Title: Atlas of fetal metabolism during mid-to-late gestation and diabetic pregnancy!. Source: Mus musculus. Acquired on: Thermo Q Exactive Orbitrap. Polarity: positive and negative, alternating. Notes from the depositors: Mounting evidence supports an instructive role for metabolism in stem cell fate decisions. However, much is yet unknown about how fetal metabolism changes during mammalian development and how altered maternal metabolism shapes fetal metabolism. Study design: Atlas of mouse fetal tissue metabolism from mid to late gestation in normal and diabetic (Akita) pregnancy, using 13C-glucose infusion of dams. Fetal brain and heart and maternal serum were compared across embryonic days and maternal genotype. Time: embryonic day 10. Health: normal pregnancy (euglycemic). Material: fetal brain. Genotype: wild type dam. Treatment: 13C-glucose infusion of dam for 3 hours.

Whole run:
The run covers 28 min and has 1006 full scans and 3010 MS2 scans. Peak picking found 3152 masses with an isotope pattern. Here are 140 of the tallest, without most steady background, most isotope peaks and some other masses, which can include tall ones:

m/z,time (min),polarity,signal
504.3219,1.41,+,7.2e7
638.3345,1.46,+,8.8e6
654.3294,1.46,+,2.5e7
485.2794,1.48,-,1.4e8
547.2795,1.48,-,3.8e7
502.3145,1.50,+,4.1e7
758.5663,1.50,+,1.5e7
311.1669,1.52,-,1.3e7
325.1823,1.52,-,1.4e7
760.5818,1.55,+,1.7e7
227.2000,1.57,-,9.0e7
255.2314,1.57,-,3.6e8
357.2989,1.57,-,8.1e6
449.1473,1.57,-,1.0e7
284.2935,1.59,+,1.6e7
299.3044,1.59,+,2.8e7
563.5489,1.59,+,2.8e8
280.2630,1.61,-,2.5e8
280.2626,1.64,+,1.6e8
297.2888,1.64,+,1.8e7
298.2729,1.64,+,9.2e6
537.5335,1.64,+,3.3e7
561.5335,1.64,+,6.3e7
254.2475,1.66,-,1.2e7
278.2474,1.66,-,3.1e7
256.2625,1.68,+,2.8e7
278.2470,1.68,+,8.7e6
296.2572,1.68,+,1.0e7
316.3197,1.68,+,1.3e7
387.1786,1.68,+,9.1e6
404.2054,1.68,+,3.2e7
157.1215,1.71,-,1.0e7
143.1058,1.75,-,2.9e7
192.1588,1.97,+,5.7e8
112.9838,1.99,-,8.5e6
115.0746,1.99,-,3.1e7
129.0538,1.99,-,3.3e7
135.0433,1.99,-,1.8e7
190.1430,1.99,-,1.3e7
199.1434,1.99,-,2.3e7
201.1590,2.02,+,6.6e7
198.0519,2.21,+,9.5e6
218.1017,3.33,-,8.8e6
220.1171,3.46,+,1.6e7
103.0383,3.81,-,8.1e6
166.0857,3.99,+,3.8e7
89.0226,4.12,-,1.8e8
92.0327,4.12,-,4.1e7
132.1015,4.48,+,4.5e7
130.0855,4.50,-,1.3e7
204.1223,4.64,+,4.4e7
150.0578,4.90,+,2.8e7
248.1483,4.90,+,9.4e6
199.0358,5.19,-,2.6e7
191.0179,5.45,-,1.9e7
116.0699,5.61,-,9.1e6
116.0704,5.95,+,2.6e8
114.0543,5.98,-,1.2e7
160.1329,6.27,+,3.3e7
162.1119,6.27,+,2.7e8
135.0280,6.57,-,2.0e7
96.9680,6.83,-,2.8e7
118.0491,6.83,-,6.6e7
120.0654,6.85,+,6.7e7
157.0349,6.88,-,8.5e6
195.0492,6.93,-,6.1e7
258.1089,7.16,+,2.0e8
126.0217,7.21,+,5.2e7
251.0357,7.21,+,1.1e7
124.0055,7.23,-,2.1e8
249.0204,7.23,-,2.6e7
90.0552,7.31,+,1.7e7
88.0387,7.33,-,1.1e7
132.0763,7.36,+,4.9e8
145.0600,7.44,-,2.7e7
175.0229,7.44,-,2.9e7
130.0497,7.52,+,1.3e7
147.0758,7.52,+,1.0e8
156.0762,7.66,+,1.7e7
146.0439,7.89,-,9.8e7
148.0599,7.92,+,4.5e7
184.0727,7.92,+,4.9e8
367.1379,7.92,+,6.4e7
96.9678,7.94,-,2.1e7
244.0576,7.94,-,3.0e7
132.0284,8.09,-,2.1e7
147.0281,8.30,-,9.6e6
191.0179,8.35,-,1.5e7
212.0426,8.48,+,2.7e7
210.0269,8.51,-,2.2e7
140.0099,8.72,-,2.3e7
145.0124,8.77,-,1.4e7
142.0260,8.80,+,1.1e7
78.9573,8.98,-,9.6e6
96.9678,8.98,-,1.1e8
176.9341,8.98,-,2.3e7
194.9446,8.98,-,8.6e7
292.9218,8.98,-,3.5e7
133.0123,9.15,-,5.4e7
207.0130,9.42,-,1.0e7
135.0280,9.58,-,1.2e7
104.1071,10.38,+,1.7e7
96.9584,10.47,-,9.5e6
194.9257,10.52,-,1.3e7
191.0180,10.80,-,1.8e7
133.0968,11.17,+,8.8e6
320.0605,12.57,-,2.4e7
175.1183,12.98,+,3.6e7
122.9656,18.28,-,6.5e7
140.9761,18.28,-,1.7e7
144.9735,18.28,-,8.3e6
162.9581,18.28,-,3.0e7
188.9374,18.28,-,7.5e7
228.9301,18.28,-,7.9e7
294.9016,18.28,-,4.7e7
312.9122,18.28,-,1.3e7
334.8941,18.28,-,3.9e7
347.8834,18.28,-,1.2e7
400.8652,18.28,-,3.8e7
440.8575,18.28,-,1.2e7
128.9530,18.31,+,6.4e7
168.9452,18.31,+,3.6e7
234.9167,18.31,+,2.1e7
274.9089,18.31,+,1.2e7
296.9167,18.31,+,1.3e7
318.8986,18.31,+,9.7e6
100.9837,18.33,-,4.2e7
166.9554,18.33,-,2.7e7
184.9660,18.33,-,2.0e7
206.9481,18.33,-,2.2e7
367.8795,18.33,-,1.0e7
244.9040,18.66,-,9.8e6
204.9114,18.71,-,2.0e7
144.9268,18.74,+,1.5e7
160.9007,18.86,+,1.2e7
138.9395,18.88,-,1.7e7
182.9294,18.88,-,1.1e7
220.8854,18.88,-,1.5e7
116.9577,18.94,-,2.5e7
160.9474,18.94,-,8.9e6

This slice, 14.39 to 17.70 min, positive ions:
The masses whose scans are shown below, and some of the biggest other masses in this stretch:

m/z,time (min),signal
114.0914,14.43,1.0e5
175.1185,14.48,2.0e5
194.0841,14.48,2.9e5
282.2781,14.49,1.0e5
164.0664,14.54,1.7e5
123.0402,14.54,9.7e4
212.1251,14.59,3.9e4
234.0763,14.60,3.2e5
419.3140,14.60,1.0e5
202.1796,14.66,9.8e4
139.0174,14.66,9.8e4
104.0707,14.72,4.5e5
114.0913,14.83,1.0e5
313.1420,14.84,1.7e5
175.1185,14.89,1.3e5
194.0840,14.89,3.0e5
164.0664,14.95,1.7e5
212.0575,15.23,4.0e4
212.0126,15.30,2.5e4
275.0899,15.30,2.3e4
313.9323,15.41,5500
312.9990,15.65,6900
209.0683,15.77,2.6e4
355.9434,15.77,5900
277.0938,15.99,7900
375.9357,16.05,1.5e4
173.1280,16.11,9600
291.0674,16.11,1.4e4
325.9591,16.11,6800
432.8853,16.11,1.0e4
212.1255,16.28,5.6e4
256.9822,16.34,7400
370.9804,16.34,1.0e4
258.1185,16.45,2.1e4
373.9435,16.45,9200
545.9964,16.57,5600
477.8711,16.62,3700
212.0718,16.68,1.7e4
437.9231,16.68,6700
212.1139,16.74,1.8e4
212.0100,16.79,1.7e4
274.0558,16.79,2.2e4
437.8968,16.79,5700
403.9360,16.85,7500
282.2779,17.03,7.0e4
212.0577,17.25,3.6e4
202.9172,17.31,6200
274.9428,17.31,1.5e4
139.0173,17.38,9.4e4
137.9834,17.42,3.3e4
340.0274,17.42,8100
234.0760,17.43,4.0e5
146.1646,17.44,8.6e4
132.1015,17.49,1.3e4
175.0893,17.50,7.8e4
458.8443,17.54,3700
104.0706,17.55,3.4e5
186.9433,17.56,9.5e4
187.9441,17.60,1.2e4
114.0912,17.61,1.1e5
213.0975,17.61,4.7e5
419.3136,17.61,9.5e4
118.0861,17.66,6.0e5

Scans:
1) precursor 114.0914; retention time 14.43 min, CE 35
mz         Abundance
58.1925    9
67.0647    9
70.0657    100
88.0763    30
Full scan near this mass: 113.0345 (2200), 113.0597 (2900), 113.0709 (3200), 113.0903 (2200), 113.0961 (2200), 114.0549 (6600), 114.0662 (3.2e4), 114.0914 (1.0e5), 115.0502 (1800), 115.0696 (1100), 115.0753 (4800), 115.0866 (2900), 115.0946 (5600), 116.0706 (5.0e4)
Ion C6H12NO+, likely [M+H]+ of C6H11NO; structure open.
Peak assignments:
  m/z 70.0657 C4H8N+ loss of C2H4O
  m/z 88.0763 C4H10NO+ loss of C2H2
Ranked candidates for C6H11NO [M+H]+:
  2,4,5-trimethyl-2,5-dihydro-1,3-oxazole, CC1=NC(C)OC1C 26%
  not listed 74%

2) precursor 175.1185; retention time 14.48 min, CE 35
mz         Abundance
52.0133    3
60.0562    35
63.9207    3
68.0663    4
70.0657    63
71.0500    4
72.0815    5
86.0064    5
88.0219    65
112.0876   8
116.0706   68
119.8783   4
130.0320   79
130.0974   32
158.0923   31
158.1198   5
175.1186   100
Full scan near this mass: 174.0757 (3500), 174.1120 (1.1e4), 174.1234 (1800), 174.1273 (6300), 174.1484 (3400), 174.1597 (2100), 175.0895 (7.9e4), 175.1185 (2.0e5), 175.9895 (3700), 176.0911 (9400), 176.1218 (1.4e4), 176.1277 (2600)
[M+H]+ of C6H14N4O2, probably Arginine, NC(N)=NCCCC(N)C(=O)O. Likely class: Carboxylic acids and derivatives.
Peak assignments:
  m/z 70.0657 C4H8N+
  m/z 71.0500 C4H7O+
  m/z 72.0815 C4H10N+
  m/z 112.0876 C5H10N3+ loss of CH5NO2
  m/z 116.0706 C5H10NO2+ loss of CH5N3
  m/z 130.0974 C5H12N3O+ loss of CH3NO
  m/z 158.0923 C6H12N3O2+ loss of NH3
  m/z 175.1186 C6H15N4O2+ precursor
Ranked candidates for C6H14N4O2 [M+H]+:
  Arginine, NC(N)=NCCCC(N)C(=O)O 89%
  not listed 11%

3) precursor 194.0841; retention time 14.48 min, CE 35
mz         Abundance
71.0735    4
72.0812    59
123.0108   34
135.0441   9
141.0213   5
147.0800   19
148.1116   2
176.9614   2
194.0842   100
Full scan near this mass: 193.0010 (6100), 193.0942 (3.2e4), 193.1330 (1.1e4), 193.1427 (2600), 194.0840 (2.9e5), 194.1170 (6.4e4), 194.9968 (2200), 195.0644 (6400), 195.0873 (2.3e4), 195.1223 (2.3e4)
Ion formula probably C7H16NO3S+.
Peak assignments:
  m/z 72.0812 C4H10N+
  m/z 123.0108 C3H7O3S+ loss of C4H9N
  m/z 194.0842 C7H16NO3S+ precursor

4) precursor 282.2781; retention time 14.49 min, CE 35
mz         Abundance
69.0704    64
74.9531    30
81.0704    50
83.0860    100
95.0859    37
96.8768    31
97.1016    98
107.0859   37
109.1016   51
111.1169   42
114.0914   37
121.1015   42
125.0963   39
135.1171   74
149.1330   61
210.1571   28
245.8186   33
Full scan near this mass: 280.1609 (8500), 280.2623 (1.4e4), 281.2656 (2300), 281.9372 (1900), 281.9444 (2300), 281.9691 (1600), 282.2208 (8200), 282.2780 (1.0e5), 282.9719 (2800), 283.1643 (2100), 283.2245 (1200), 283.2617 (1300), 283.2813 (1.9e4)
Ion C18H36NO+, likely [M+H]+ of C18H35NO; structure open.
Peak assignments:
  m/z 69.0704 C5H9+
  m/z 81.0704 C6H9+
  m/z 83.0860 C6H11+
  m/z 95.0859 C7H11+
  m/z 97.1016 C7H13+
  m/z 107.0859 C8H11+
  m/z 109.1016 C8H13+
  m/z 111.1169 C8H15+
  m/z 114.0914 C6H12NO+
  m/z 121.1015 C9H13+
  m/z 125.0963 C8H13O+
  m/z 135.1171 C10H15+
  m/z 149.1330 C11H17+

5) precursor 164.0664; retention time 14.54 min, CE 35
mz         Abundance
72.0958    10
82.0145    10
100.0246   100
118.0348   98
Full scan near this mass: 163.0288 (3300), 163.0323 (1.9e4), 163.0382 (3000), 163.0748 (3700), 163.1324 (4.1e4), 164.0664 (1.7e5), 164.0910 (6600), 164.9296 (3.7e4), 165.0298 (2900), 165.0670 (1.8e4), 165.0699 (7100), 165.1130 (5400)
Reads as magnesium adduct ion (MgC6H10N3O+).

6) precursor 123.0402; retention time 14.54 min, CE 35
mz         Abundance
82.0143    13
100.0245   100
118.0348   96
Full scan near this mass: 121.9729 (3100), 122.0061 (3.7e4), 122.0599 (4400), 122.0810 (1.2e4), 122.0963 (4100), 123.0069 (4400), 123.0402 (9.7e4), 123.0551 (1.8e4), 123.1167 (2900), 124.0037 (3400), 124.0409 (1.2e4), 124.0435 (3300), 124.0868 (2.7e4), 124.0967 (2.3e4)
Reads as magnesium adduct ion (MgC4H7N2O+).

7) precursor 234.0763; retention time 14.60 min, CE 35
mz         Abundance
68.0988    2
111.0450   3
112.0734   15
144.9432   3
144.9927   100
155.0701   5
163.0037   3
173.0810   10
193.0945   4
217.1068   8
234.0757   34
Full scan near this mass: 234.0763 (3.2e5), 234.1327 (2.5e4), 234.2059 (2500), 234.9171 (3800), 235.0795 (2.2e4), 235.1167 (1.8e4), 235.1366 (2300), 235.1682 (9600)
Tentatively C[N+](C)(CCO)CCCS(=O)(=O)[O-] (C7H17NO4S, [M+Na]+). Likely class: Organic sulfonic acids and derivatives.
Peak assignments:
  m/z 112.0734 C4H11NNaO+
  m/z 144.9927 C3H6NaO3S+ loss of C4H11NO
  m/z 234.0757 C7H17NNaO4S+ precursor
Ranked candidates for C7H17NO4S [M+Na]+:
  C[N+](C)(CCO)CCCS(=O)(=O)[O-] 59%
  not listed 41%

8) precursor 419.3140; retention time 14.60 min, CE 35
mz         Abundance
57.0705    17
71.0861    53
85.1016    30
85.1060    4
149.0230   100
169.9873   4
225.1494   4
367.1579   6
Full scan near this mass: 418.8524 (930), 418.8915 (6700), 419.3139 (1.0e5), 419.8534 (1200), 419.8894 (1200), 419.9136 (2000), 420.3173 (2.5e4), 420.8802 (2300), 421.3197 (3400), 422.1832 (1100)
Level 4: C26H43O4+.
Peak assignments:
  m/z 57.0705 C4H9+
  m/z 71.0861 C5H11+
  m/z 85.1016 C6H13+
  m/z 149.0230 C8H5O3+
  m/z 225.1494 C13H21O3+

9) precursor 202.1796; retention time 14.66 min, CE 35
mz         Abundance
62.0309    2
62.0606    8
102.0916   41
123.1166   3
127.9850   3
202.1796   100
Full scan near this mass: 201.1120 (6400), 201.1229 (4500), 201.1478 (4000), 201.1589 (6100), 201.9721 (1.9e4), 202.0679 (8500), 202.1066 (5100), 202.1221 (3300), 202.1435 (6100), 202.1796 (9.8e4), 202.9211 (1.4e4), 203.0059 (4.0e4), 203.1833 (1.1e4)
[M+H]+ of C11H23NO2, probably 4-Hydroxy-1-(2-hydroxyethyl)-2,2,6,6-tetramethylpiperidine, CC1(C)CC(O)CC(C)(C)N1CCO.
Peak assignments:
  m/z 62.0606 C2H8NO+
  m/z 102.0916 C5H12NO+
  m/z 123.1166 C9H15+
  m/z 202.1796 C11H24NO2+ precursor
Ranked candidates for C11H23NO2 [M+H]+:
  4-Hydroxy-1-(2-hydroxyethyl)-2,2,6,6-tetramethylpiperidine, CC1(C)CC(O)CC(C)(C)N1CCO 78%
  1-(2-hydroxyethyl)-2,2,5,6-tetramethylpiperidin-4-ol, CC1C(O)CC(C)(C)N(CCO)C1C 4%
  1-(2-hydroxyethyl)-2,2,5,5-tetramethylpiperidin-4-ol, CC1(C)CN(CCO)C(C)(C)CC1O 4%
  not listed 14%

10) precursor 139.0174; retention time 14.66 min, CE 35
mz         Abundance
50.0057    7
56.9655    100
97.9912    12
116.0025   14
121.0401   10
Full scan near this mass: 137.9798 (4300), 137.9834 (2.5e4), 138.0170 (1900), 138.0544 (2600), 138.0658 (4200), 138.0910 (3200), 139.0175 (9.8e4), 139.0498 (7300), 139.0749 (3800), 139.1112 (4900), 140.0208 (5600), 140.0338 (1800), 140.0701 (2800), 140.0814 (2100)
Reads as calcium adduct ion (CaC4H7N2O+). This scan alone may not settle the call.

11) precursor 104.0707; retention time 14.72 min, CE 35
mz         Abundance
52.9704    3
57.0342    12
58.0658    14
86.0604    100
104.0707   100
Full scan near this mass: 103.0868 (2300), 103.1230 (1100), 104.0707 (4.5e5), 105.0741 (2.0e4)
Tentatively 3-aminoisobutanoic acid, CC(CN)C(=O)O (C4H9NO2, [M+H]+).
Peak assignments:
  m/z 57.0342 C3H5O+ loss of CH5NO
  m/z 58.0658 C3H8N+ loss of CH2O2
  m/z 86.0604 C4H8NO+ loss of H2O
  m/z 104.0707 C4H10NO2+ precursor
Ranked candidates for C4H9NO2 [M+H]+:
  3-aminoisobutanoic acid, CC(CN)C(=O)O 62%
  not listed 38%

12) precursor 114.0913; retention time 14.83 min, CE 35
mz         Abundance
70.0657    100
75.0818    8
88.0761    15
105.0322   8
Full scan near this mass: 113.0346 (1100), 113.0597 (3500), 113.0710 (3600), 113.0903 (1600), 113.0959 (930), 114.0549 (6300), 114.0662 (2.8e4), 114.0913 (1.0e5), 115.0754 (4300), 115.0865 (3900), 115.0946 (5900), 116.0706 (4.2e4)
Ion C6H12NO+, likely [M+H]+ of C6H11NO; structure open.
Peak assignments:
  m/z 70.0657 C4H8N+ loss of C2H4O
  m/z 88.0761 C4H10NO+ loss of C2H2
Ranked candidates for C6H11NO [M+H]+:
  2,4,5-trimethyl-2,5-dihydro-1,3-oxazole, CC1=NC(C)OC1C 26%
  not listed 74%

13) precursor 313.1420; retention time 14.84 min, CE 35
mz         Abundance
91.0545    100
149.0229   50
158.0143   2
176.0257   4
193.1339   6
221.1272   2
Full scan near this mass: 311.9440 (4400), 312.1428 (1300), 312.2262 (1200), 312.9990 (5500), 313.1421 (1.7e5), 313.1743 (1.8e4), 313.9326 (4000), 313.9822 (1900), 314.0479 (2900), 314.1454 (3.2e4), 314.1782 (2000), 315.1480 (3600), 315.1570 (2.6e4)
Likely Benzyl butyl phthalate, CCCCOC(=O)c1ccccc1C(=O)OCc1ccccc1 or a close isomer (C19H20O4, [M+H]+). Likely class: Benzene and substituted derivatives.
Peak assignments:
  m/z 91.0545 C7H7+
  m/z 149.0229 C8H5O3+

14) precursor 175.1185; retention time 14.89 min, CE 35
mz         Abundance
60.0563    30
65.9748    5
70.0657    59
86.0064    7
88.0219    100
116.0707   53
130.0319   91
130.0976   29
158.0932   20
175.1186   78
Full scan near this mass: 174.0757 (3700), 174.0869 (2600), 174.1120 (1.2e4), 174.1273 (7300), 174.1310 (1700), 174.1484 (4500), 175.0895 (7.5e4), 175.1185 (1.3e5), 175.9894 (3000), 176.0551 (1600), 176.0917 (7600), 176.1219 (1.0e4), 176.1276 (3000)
[M+H]+ of C6H14N4O2, probably Arginine, NC(N)=NCCCC(N)C(=O)O.

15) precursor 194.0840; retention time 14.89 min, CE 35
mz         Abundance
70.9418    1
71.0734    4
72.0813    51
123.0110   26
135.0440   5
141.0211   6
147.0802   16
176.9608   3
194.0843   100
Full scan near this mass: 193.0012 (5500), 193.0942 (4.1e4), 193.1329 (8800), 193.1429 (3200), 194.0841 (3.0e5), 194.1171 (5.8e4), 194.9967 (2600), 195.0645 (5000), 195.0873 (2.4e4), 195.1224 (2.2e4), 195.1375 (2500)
Ion formula probably C7H16NO3S+.
Peak assignments:
  m/z 72.0813 C4H10N+
  m/z 123.0110 C3H7O3S+ loss of C4H9N
  m/z 194.0843 C7H16NO3S+ precursor

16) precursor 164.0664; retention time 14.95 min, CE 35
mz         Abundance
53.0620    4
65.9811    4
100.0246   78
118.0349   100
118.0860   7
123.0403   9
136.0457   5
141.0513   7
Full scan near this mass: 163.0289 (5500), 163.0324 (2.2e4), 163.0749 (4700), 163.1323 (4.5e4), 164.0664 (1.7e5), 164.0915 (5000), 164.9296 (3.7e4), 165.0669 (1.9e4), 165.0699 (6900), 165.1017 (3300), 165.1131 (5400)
Reads as magnesium adduct ion (MgC6H10N3O+).

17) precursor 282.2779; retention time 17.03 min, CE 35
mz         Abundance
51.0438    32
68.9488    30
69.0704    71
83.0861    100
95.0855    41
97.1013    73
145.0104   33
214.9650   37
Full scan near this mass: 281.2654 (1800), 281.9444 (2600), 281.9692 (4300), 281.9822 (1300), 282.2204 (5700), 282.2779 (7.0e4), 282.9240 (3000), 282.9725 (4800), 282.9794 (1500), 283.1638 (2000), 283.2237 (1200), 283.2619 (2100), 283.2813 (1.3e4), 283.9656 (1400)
Composition C18H36NO+; not identified further.
Peak assignments:
  m/z 69.0704 C5H9+
  m/z 83.0861 C6H11+
  m/z 95.0855 C7H11+
  m/z 97.1013 C7H13+

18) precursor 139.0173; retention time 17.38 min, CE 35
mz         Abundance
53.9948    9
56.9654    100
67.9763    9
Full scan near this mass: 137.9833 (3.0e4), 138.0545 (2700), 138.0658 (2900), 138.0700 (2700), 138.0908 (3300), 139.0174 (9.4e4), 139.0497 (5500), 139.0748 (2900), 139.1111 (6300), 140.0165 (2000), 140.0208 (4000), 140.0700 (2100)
Reads as calcium adduct ion (CaC4H7N2O+). This scan alone may not settle the call.

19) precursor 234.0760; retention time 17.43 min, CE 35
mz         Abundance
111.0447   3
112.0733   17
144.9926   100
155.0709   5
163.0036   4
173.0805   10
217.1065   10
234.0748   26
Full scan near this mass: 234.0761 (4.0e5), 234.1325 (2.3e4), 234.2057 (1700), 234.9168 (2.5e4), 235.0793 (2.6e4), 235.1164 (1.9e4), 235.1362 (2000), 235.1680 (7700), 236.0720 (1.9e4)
Tentatively C[N+](C)(CCO)CCCS(=O)(=O)[O-] (C7H17NO4S, [M+Na]+). Likely class: Organic sulfonic acids and derivatives.
Peak assignments:
  m/z 112.0733 C4H11NNaO+
  m/z 144.9926 C3H6NaO3S+ loss of C4H11NO
  m/z 163.0036 C3H8NaO4S+ loss of C4H9N
  m/z 234.0748 C7H17NNaO4S+ precursor
Ranked candidates for C7H17NO4S [M+Na]+:
  C[N+](C)(CCO)CCCS(=O)(=O)[O-] 59%
  not listed 41%

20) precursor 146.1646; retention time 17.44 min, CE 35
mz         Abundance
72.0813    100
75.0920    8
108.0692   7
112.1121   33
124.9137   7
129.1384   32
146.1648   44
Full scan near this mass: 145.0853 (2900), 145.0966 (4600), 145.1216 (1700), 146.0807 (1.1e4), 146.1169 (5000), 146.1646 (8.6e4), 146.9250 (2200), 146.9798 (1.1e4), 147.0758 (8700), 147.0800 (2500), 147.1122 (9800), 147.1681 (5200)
Tentatively spermidine, NCCCCNCCCN (C7H19N3, [M+H]+). Likely class: Organonitrogen compounds.
Peak assignments:
  m/z 72.0813 C4H10N+ loss of C3H10N2
  m/z 75.0920 C3H11N2+ loss of C4H9N
  m/z 129.1384 C7H17N2+ loss of NH3
  m/z 146.1648 C7H20N3+ precursor
Ranked candidates for C7H19N3 [M+H]+:
  spermidine, NCCCCNCCCN 60%
  not listed 40%

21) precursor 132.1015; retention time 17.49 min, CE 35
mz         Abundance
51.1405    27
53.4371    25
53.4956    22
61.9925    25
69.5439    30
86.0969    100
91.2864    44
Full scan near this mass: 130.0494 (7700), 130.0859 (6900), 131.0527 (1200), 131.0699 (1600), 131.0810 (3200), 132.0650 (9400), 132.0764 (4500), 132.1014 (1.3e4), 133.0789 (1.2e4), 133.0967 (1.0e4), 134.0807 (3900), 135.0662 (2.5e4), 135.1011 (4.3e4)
Composition C6H14NO2+; not identified further. This scan alone may not settle the call. Much of the strong signal is not assigned to this ion. The spectrum may be mixed.

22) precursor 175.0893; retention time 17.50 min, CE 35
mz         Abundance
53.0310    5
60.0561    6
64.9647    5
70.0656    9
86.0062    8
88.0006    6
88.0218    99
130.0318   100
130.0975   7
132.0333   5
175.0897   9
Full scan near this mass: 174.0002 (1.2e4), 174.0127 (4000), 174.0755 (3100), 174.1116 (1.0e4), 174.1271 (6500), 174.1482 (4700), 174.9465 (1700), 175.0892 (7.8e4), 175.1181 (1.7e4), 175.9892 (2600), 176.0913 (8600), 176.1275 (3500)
Ion formula probably C7H15N2OS+.
Peak assignments:
  m/z 70.0656 C4H8N+
  m/z 86.0062 C3H4NS+ loss of C4H11NO
  m/z 88.0218 C3H6NS+ loss of C4H9NO
  m/z 130.0318 C5H8NOS+ loss of C2H7N
  m/z 175.0897 C7H15N2OS+ precursor
Ranked candidates for C7H14N2OS [M+H]+:
  N,N-dimethylmorpholine-4-carbothioamide, CN(C)C(=S)N1CCOCC1 22%
  not listed 78%

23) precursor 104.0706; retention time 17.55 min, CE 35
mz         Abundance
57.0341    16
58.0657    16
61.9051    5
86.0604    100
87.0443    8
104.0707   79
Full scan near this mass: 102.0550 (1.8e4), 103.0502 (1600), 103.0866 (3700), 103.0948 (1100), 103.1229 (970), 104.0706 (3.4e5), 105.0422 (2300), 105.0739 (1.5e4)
Tentatively 3-aminoisobutanoic acid, CC(CN)C(=O)O (C4H9NO2, [M+H]+).
Peak assignments:
  m/z 57.0341 C3H5O+ loss of CH5NO
  m/z 58.0657 C3H8N+ loss of CH2O2
  m/z 86.0604 C4H8NO+ loss of H2O
  m/z 87.0443 C4H7O2+ loss of NH3
  m/z 104.0707 C4H10NO2+ precursor
Ranked candidates for C4H9NO2 [M+H]+:
  3-aminoisobutanoic acid, CC(CN)C(=O)O 62%
  not listed 38%

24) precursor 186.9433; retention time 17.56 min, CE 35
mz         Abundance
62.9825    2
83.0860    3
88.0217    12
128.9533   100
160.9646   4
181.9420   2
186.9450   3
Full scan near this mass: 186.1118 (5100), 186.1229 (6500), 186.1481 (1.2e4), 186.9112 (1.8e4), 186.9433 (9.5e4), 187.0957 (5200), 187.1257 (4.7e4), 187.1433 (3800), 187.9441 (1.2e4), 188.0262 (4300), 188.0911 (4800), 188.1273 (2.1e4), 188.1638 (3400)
Reads as inorganic or metal-containing ion.

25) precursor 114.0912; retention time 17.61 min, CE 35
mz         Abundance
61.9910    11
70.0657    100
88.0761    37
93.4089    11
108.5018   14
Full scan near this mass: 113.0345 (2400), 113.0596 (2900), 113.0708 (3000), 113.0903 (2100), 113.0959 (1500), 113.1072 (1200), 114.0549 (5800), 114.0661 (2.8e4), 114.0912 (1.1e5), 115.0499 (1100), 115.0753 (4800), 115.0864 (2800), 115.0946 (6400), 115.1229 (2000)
Ion C6H12NO+, likely [M+H]+ of C6H11NO; structure open.
Peak assignments:
  m/z 70.0657 C4H8N+ loss of C2H4O
  m/z 88.0761 C4H10NO+ loss of C2H2
Ranked candidates for C6H13NO2 [M+H-H2O]+:
  4-(2-Hydroxyethyl)morpholine, OCCN1CCOCC1 18%
  not listed 82%

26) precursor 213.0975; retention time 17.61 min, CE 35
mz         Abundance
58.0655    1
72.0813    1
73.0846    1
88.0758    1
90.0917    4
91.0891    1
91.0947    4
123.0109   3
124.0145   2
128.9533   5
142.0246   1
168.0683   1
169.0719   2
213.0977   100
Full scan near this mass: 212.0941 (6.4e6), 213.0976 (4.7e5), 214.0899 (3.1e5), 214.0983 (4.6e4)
Composition C7H18NO4S+; not identified further. What was isolated is the M+1 isotope of that ion.

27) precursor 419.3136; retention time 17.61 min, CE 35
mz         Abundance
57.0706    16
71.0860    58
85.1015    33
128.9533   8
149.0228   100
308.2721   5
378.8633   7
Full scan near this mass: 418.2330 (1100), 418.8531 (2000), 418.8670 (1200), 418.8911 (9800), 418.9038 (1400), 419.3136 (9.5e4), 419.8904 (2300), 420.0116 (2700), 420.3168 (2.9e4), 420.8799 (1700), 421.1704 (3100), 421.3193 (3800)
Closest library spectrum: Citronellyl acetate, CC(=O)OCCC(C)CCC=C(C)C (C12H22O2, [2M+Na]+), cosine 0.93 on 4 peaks; too weak to name it. Ranked ion formulas (unconfirmed): C26H43O4+, score 0.85. Under C26H43O4+: assigned ions: 149.0228 C8H5O3+, 85.1015 C6H13+, 71.0860 C5H11+, 57.0706 C4H9+.

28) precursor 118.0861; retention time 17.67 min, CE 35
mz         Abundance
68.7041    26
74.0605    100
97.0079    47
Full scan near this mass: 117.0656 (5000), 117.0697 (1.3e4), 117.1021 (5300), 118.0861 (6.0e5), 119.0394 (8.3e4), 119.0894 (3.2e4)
Composition C5H12NO2+; not identified further. This scan alone may not settle the call.
Peak assignments:
  m/z 74.0605 C3H8NO+ loss of C2H4O

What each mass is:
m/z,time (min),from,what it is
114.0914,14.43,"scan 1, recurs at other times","probably C6H11NO [M+H]+ (perhaps background, or a peak's tail)"
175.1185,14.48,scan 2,"likely Arginine, C6H14N4O2 [M+H]+"
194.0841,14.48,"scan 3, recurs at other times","tentatively C7H16NO3S+ (perhaps background, or a peak's tail)"
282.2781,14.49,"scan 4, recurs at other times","probably C18H35NO [M+H]+ (perhaps background, or a peak's tail)"
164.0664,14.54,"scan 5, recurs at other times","probably a magnesium adduct ion (perhaps background, or a peak's tail)"
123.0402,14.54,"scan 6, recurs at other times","probably a magnesium adduct ion (perhaps background, or a peak's tail)"
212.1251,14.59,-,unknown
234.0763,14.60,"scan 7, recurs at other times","tentatively C[N+](C)(CCO)CCCS(=O)(=O)[O-], C7H17NO4S [M+Na]+, usually a lab contaminant (perhaps background, or a peak's tail)"
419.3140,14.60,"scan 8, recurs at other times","C26H43O4+ (perhaps background, or a peak's tail)"
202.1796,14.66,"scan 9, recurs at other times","likely 4-Hydroxy-1-(2-hydroxyethyl)-2,2,6,6-tetramethylpiperidine, C11H23NO2 [M+H]+, usually a lab contaminant (perhaps background, or a peak's tail)"
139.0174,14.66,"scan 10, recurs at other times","probably a calcium adduct ion (perhaps background, or a peak's tail)"
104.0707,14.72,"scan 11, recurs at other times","tentatively 3-aminoisobutanoic acid, C4H9NO2 [M+H]+ (perhaps background, or a peak's tail)"
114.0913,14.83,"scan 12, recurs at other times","probably C6H11NO [M+H]+ (perhaps background, or a peak's tail)"
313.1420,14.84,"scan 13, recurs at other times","likely Benzyl butyl phthalate or an isomer, C19H20O4 [M+H]+, usually a lab contaminant (perhaps background, or a peak's tail)"
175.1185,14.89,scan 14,"likely Arginine, C6H14N4O2 [M+H]+"
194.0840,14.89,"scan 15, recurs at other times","tentatively C7H16NO3S+ (perhaps background, or a peak's tail)"
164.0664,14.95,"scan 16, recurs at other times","probably a magnesium adduct ion (perhaps background, or a peak's tail)"
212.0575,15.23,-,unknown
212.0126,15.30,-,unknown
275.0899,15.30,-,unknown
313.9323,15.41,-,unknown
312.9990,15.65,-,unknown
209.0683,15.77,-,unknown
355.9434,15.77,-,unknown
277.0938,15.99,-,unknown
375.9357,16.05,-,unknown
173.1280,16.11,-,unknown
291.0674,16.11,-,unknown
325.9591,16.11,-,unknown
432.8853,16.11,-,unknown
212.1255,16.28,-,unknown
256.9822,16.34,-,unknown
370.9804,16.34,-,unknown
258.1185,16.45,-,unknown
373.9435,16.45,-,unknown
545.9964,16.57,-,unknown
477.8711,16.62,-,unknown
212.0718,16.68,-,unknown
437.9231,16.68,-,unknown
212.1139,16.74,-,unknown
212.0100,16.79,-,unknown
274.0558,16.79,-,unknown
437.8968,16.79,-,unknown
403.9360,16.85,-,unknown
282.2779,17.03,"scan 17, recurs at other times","C18H36NO+ (perhaps background, or a peak's tail)"
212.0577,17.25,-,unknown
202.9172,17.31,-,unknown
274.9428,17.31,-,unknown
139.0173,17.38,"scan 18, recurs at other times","probably a calcium adduct ion (perhaps background, or a peak's tail)"
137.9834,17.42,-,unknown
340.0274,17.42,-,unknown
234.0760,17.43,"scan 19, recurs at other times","tentatively C[N+](C)(CCO)CCCS(=O)(=O)[O-], C7H17NO4S [M+Na]+, usually a lab contaminant (perhaps background, or a peak's tail)"
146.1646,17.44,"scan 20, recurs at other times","tentatively spermidine, C7H19N3 [M+H]+ (perhaps background, or a peak's tail)"
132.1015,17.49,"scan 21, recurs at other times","probably C6H14NO2+ (the spectrum may be mixed) (perhaps background, or a peak's tail)"
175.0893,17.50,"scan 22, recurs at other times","tentatively C7H15N2OS+ (perhaps background, or a peak's tail)"
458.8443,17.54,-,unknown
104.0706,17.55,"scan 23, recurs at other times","tentatively 3-aminoisobutanoic acid, C4H9NO2 [M+H]+ (perhaps background, or a peak's tail)"
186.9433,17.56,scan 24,probably an inorganic or metal-containing ion
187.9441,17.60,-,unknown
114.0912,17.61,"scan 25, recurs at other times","probably C6H11NO [M+H]+ (perhaps background, or a peak's tail)"
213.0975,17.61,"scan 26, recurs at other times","perhaps an isotope peak of C7H18NO4S+ (perhaps background, or a peak's tail)"
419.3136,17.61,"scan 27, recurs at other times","unknown (perhaps background, or a peak's tail)"
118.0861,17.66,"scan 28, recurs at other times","probably C5H12NO2+ (perhaps background, or a peak's tail)"